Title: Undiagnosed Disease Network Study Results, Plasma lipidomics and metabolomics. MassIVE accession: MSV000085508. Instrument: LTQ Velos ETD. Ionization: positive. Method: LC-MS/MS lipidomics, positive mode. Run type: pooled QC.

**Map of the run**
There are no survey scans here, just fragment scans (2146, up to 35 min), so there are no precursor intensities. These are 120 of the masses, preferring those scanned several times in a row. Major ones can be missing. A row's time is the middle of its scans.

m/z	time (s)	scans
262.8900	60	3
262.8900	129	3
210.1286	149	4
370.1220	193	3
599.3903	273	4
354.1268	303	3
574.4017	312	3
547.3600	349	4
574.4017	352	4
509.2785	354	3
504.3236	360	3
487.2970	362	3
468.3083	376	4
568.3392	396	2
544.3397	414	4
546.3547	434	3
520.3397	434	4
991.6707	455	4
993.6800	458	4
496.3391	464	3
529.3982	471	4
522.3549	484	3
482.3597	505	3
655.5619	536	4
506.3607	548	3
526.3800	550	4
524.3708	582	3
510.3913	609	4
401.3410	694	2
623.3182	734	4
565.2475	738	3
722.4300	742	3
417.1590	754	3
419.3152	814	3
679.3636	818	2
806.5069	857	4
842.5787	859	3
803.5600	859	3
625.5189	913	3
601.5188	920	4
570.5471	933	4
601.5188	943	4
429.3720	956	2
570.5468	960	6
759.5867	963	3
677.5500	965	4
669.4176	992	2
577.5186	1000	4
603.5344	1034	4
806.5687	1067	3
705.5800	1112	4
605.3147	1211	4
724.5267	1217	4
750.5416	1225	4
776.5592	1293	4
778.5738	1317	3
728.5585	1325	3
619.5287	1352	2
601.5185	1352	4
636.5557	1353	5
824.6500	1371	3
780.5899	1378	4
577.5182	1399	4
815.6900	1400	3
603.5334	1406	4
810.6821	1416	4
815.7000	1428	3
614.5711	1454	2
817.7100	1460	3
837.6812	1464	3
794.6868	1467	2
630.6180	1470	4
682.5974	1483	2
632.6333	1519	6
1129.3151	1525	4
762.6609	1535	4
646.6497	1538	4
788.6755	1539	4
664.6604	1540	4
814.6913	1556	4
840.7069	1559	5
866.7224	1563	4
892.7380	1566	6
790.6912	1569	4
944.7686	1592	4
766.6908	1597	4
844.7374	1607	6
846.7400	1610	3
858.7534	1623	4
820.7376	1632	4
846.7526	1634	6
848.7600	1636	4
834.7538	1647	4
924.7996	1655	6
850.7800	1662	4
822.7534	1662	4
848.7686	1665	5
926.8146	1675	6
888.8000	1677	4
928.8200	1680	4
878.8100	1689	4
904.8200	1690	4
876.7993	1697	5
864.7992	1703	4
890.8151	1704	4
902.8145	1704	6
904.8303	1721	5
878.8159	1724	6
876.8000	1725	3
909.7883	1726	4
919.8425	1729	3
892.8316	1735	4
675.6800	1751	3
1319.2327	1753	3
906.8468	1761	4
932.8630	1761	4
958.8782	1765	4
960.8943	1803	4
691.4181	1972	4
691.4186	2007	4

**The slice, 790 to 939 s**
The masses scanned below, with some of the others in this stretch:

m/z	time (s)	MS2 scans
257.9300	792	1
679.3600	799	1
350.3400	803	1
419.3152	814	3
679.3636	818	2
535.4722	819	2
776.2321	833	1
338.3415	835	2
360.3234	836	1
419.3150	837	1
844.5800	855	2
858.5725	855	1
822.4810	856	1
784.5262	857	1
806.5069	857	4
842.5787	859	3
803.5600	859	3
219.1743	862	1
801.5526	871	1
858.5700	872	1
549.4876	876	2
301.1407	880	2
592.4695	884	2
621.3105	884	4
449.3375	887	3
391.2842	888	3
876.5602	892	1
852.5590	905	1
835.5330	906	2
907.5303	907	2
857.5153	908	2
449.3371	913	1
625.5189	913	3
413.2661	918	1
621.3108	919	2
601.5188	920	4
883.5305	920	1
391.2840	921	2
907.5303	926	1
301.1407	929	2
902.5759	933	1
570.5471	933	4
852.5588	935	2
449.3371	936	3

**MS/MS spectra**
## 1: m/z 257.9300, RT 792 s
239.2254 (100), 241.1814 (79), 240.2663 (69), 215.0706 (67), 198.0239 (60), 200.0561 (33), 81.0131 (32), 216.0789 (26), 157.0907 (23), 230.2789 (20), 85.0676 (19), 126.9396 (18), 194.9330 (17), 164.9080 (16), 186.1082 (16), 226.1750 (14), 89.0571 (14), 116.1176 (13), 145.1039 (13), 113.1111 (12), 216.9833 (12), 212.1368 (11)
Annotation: Formula: undetermined. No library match.

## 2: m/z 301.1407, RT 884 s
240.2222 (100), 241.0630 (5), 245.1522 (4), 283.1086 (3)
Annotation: Ion formula probably C16H22NaO4+. Much of the strong signal is not assigned to this ion.

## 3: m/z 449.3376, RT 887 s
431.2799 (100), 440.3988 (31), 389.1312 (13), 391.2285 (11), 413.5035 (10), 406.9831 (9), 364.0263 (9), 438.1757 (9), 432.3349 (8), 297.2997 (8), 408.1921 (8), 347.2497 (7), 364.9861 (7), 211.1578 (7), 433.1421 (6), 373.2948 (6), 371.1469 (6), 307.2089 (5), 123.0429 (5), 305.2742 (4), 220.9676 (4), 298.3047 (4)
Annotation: Ion formula probably C26H45N2O4+. A better scan would help confirm this. Much of the strong signal is not assigned to this ion.

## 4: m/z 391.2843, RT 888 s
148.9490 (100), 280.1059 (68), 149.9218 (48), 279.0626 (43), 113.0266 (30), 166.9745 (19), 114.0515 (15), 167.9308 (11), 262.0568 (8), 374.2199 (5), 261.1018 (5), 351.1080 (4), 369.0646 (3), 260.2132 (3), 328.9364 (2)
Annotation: Ion formula probably C24H39O4+. A better scan would help confirm this. Much of the strong signal is not assigned to this ion.

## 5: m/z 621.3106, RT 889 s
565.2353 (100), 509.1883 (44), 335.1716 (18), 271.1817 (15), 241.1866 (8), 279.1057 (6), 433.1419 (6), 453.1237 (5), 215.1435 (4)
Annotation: Ion formula C33H51O7P2+; adduct and structure open. A better scan would help confirm this. Much of the strong signal is not assigned to this ion.

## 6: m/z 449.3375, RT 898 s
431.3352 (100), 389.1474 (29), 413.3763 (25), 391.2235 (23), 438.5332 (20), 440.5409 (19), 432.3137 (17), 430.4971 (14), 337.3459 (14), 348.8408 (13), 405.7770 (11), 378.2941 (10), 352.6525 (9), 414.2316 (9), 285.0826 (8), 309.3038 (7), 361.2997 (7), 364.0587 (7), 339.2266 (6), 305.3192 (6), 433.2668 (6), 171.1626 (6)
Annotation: Ion formula probably C26H45N2O4+. Much of the strong signal is not assigned to this ion.

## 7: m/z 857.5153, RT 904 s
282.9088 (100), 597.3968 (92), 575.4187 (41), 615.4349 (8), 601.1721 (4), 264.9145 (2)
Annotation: Probably PI 34:2, C43H79O13P, as [M+Na]+. A better scan would help confirm this.
Peaks:
615.4349 C32H65NaO7P+
597.3968 C31H58NaO9+
575.4187 C33H61NaO4P+

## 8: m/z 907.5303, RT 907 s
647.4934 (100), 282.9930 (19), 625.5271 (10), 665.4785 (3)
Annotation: Likely formula C47H81O13P ([M+Na]+, ion C47H81NaO13P+). A better scan would help confirm this.

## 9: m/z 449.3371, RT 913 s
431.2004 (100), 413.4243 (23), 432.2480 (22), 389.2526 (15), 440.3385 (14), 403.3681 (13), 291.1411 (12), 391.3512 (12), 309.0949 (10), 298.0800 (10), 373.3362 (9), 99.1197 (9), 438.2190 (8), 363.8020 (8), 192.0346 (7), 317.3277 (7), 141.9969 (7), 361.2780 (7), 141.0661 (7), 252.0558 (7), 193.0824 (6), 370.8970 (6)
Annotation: Ion formula probably C26H45N2O4+. A better scan would help confirm this. Much of the strong signal is not assigned to this ion.

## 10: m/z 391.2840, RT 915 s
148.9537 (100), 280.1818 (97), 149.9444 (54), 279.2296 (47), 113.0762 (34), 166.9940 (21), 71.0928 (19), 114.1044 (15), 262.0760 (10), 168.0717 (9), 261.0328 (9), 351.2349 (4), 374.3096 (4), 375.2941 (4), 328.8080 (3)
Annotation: Ion formula C24H39O4+; adduct and structure open. A better scan would help confirm this. Much of the strong signal is not assigned to this ion.

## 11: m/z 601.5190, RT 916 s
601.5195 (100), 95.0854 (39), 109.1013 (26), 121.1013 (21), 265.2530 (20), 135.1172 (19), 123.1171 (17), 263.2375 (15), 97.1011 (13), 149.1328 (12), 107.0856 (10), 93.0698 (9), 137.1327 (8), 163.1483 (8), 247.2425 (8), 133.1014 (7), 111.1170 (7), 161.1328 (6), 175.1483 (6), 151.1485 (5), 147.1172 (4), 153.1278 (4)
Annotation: Likely formula C39H70O5 ([M+H-H2O]+, ion C39H69O4+).
Peaks:
601.5195 C39H69O4+ precursor
265.2530 C18H33O+
263.2375 C18H31O+
247.2425 C18H31+
175.1483 C13H19+
163.1483 C12H19+
161.1328 C12H17+
153.1278 C10H17O+
151.1485 C11H19+
149.1328 C11H17+
147.1172 C11H15+
137.1327 C10H17+
135.1172 C10H15+
133.1014 C10H13+
123.1171 C9H15+
121.1013 C9H13+
111.1170 C8H15+
109.1013 C8H13+
107.0856 C8H11+
97.1011 C7H13+
95.0854 C7H11+
93.0698 C7H9+

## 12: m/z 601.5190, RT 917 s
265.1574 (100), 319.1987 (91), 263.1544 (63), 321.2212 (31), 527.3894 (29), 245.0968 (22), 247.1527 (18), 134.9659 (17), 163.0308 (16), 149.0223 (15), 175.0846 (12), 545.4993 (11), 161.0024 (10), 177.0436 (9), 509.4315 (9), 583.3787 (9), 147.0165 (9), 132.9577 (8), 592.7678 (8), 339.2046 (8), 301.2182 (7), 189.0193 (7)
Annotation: Ion formula probably C39H69O4+. A better scan would help confirm this.

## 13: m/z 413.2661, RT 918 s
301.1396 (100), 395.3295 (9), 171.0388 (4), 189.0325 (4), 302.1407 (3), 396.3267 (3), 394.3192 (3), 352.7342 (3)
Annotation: Ion formula probably C24H38NaO4+.

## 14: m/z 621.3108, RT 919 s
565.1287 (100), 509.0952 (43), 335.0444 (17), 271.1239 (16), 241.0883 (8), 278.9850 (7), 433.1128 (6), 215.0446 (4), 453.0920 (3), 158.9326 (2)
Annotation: Ion formula C33H51O7P2+; adduct and structure open. A better scan would help confirm this. Much of the strong signal is not assigned to this ion.

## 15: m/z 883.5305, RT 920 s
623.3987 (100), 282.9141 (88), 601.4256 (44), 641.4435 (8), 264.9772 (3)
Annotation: Ion formula probably C45H81NaO13P+. A better scan would help confirm this.

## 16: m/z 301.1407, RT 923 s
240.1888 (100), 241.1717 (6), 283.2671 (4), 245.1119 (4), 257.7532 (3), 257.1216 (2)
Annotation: Ion formula C16H22NaO4+; adduct and structure open. This ion alone may not settle the call. Much of the strong signal is not assigned to this ion.

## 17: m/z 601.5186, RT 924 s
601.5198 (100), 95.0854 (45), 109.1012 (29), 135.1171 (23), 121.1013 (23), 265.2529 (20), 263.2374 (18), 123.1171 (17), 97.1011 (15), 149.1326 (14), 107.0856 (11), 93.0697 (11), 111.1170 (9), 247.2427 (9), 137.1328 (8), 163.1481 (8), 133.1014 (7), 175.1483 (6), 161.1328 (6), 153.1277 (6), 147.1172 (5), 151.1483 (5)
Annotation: Likely formula C39H70O5 ([M+H-H2O]+, ion C39H69O4+).
Peaks:
601.5198 C39H69O4+ precursor
265.2529 C18H33O+
263.2374 C18H31O+
247.2427 C18H31+
175.1483 C13H19+
163.1481 C12H19+
161.1328 C12H17+
153.1277 C10H17O+
151.1483 C11H19+
149.1326 C11H17+
147.1172 C11H15+
137.1328 C10H17+
135.1171 C10H15+
133.1014 C10H13+
123.1171 C9H15+
121.1013 C9H13+
111.1170 C8H15+
109.1012 C8H13+
107.0856 C8H11+
97.1011 C7H13+
95.0854 C7H11+
93.0697 C7H9+

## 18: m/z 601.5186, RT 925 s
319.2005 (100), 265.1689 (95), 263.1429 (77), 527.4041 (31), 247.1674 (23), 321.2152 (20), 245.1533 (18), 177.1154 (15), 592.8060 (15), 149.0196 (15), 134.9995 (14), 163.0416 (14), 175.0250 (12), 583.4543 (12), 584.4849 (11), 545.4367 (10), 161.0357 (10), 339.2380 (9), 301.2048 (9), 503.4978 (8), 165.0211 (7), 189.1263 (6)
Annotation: Ion formula probably C39H69O4+. A better scan would help confirm this. Much of the strong signal is not assigned to this ion.

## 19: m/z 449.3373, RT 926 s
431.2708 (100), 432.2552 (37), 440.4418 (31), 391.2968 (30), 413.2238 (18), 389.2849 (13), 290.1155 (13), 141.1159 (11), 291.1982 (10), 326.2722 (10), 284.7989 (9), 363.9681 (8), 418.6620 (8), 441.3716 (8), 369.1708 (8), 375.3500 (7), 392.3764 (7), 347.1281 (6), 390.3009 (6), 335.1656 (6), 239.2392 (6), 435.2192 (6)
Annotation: Ion formula probably C26H45N2O4+. A better scan would help confirm this. Much of the strong signal is not assigned to this ion.

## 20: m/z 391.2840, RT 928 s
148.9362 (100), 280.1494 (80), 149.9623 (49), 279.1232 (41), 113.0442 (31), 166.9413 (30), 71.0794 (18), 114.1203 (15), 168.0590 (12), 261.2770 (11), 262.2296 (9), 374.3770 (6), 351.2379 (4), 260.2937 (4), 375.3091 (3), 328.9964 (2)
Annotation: Ion formula probably C24H39O4+. A better scan would help confirm this. Much of the strong signal is not assigned to this ion.

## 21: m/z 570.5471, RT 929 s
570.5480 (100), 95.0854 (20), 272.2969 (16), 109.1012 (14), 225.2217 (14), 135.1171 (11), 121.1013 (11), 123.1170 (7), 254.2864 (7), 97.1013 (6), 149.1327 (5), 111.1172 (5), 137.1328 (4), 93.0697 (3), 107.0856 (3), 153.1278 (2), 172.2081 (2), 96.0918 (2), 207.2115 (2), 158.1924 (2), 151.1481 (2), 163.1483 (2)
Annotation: Low-mass fragments fit 163.1483 C12H19+, 153.1278 C10H17O+, 151.1481 C11H19+, 149.1327 C11H17+, 137.1328 C10H17+, 135.1171 C10H15+, 123.1170 C9H15+, 121.1013 C9H13+, 111.1172 C8H15+, 109.1012 C8H13+, 107.0856 C8H11+, 97.1013 C7H13+, 95.0854 C7H11+, 93.0697 C7H9+. Formula: undetermined. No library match.

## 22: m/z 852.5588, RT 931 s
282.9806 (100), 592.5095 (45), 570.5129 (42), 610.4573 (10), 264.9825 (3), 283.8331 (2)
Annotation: Ion formula probably C43H83NO13P+. This ion alone may not settle the call.

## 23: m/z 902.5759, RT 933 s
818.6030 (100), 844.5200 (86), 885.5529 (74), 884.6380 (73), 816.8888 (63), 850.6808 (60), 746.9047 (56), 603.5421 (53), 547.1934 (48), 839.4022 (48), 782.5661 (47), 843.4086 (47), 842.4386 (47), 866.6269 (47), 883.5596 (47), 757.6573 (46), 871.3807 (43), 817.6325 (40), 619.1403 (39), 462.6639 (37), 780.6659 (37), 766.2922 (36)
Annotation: Ion formula probably C47H85NO13P+. This ion alone may not settle the call. Much of the strong signal is not assigned to this ion.

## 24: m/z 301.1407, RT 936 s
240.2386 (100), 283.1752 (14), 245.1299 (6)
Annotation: Ion formula probably C16H22NaO4+. A better scan would help confirm this. Much of the strong signal is not assigned to this ion.

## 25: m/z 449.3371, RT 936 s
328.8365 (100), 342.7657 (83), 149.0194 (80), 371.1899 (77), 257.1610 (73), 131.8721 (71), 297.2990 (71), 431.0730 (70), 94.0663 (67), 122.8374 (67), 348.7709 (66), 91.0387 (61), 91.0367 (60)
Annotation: Ion formula probably C26H45N2O4+. A better scan would help confirm this.

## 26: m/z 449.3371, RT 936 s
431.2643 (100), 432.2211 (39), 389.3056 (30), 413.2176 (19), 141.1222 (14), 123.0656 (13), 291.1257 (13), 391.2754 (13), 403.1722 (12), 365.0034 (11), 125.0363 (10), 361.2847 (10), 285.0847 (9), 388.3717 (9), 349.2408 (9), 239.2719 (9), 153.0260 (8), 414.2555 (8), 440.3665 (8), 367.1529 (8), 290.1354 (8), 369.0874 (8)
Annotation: Ion formula probably C26H45N2O4+. A better scan would help confirm this. Much of the strong signal is not assigned to this ion.

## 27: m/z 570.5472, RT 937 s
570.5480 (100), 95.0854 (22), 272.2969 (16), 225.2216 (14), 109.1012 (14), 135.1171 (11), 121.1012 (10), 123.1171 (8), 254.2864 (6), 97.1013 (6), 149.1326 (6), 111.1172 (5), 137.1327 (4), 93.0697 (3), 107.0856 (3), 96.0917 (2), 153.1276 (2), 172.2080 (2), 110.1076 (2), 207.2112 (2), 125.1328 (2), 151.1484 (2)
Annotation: Low-mass fragments fit 153.1276 C10H17O+, 151.1484 C11H19+, 149.1326 C11H17+, 137.1327 C10H17+, 135.1171 C10H15+, 125.1328 C9H17+, 123.1171 C9H15+, 121.1012 C9H13+, 111.1172 C8H15+, 109.1012 C8H13+, 107.0856 C8H11+, 97.1013 C7H13+, 95.0854 C7H11+, 93.0697 C7H9+. Formula: undetermined. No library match.

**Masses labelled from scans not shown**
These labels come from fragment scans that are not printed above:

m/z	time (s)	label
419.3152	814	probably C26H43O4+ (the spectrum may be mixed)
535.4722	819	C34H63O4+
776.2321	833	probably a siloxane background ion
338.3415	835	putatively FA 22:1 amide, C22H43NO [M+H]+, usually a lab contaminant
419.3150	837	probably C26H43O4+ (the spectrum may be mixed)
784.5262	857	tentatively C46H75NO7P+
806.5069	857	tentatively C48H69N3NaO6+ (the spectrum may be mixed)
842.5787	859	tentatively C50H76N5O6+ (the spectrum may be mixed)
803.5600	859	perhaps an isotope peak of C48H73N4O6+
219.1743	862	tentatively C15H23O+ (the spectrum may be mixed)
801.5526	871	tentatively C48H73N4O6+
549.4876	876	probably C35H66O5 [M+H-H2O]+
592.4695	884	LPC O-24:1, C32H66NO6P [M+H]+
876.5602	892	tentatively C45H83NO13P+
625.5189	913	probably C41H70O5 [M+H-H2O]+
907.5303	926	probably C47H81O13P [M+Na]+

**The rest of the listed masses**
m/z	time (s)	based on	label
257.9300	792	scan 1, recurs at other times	unassigned (perhaps background, or a peak's tail)
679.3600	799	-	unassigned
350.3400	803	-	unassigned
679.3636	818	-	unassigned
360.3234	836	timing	probably [M+Na]+ of the molecule that gives 338.3415 (putatively FA 22:1 amide), usually a lab contaminant
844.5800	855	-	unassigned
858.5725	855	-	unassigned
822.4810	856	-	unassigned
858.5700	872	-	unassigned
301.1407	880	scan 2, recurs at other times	tentatively C16H22NaO4+ (the spectrum may be mixed) (perhaps background, or a peak's tail)
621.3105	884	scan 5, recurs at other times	probably C33H51O7P2+ (the spectrum may be mixed) (perhaps background, or a peak's tail)
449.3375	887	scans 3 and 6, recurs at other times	tentatively C26H45N2O4+ (the spectrum may be mixed) (perhaps background, or a peak's tail)
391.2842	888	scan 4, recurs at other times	tentatively C24H39O4+ (the spectrum may be mixed) (perhaps background, or a peak's tail)
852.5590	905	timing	probably [M+NH4]+ of the molecule that gives 857.5153 (likely PI 34:2)
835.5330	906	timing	probably [M+H]+ of the molecule that gives 857.5153 (likely PI 34:2)
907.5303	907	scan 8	probably C47H81O13P [M+Na]+
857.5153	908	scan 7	likely PI 34:2, C43H79O13P [M+Na]+
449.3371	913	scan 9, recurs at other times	tentatively C26H45N2O4+ (the spectrum may be mixed) (perhaps background, or a peak's tail)
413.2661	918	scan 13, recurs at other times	tentatively C24H38NaO4+ (perhaps background, or a peak's tail)
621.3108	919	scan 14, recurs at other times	probably C33H51O7P2+ (the spectrum may be mixed) (perhaps background, or a peak's tail)
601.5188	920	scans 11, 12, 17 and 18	probably C39H70O5 [M+H-H2O]+
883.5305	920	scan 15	tentatively C45H81NaO13P+
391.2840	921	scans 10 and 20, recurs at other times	probably C24H39O4+ (the spectrum may be mixed) (perhaps background, or a peak's tail)
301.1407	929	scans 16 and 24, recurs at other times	probably C16H22NaO4+ (the spectrum may be mixed) (perhaps background, or a peak's tail)
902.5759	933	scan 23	tentatively C47H85NO13P+ (the spectrum may be mixed)
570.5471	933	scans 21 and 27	unassigned
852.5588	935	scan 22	tentatively C43H83NO13P+
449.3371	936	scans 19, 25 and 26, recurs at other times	tentatively C26H45N2O4+ (the spectrum may be mixed) (perhaps background, or a peak's tail)

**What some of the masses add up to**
- At 835 s, 2 masses probably come from one molecule, putatively FA 22:1 amide (C22H43NO), usually a lab contaminant: 338.3415 [M+H]+ and 360.3234 [M+Na]+.
- At 908 s, 3 masses probably come from one molecule, likely PI 34:2 (C43H79O13P): 857.5153 [M+Na]+, 835.5330 [M+H]+ and 852.5590 [M+NH4]+.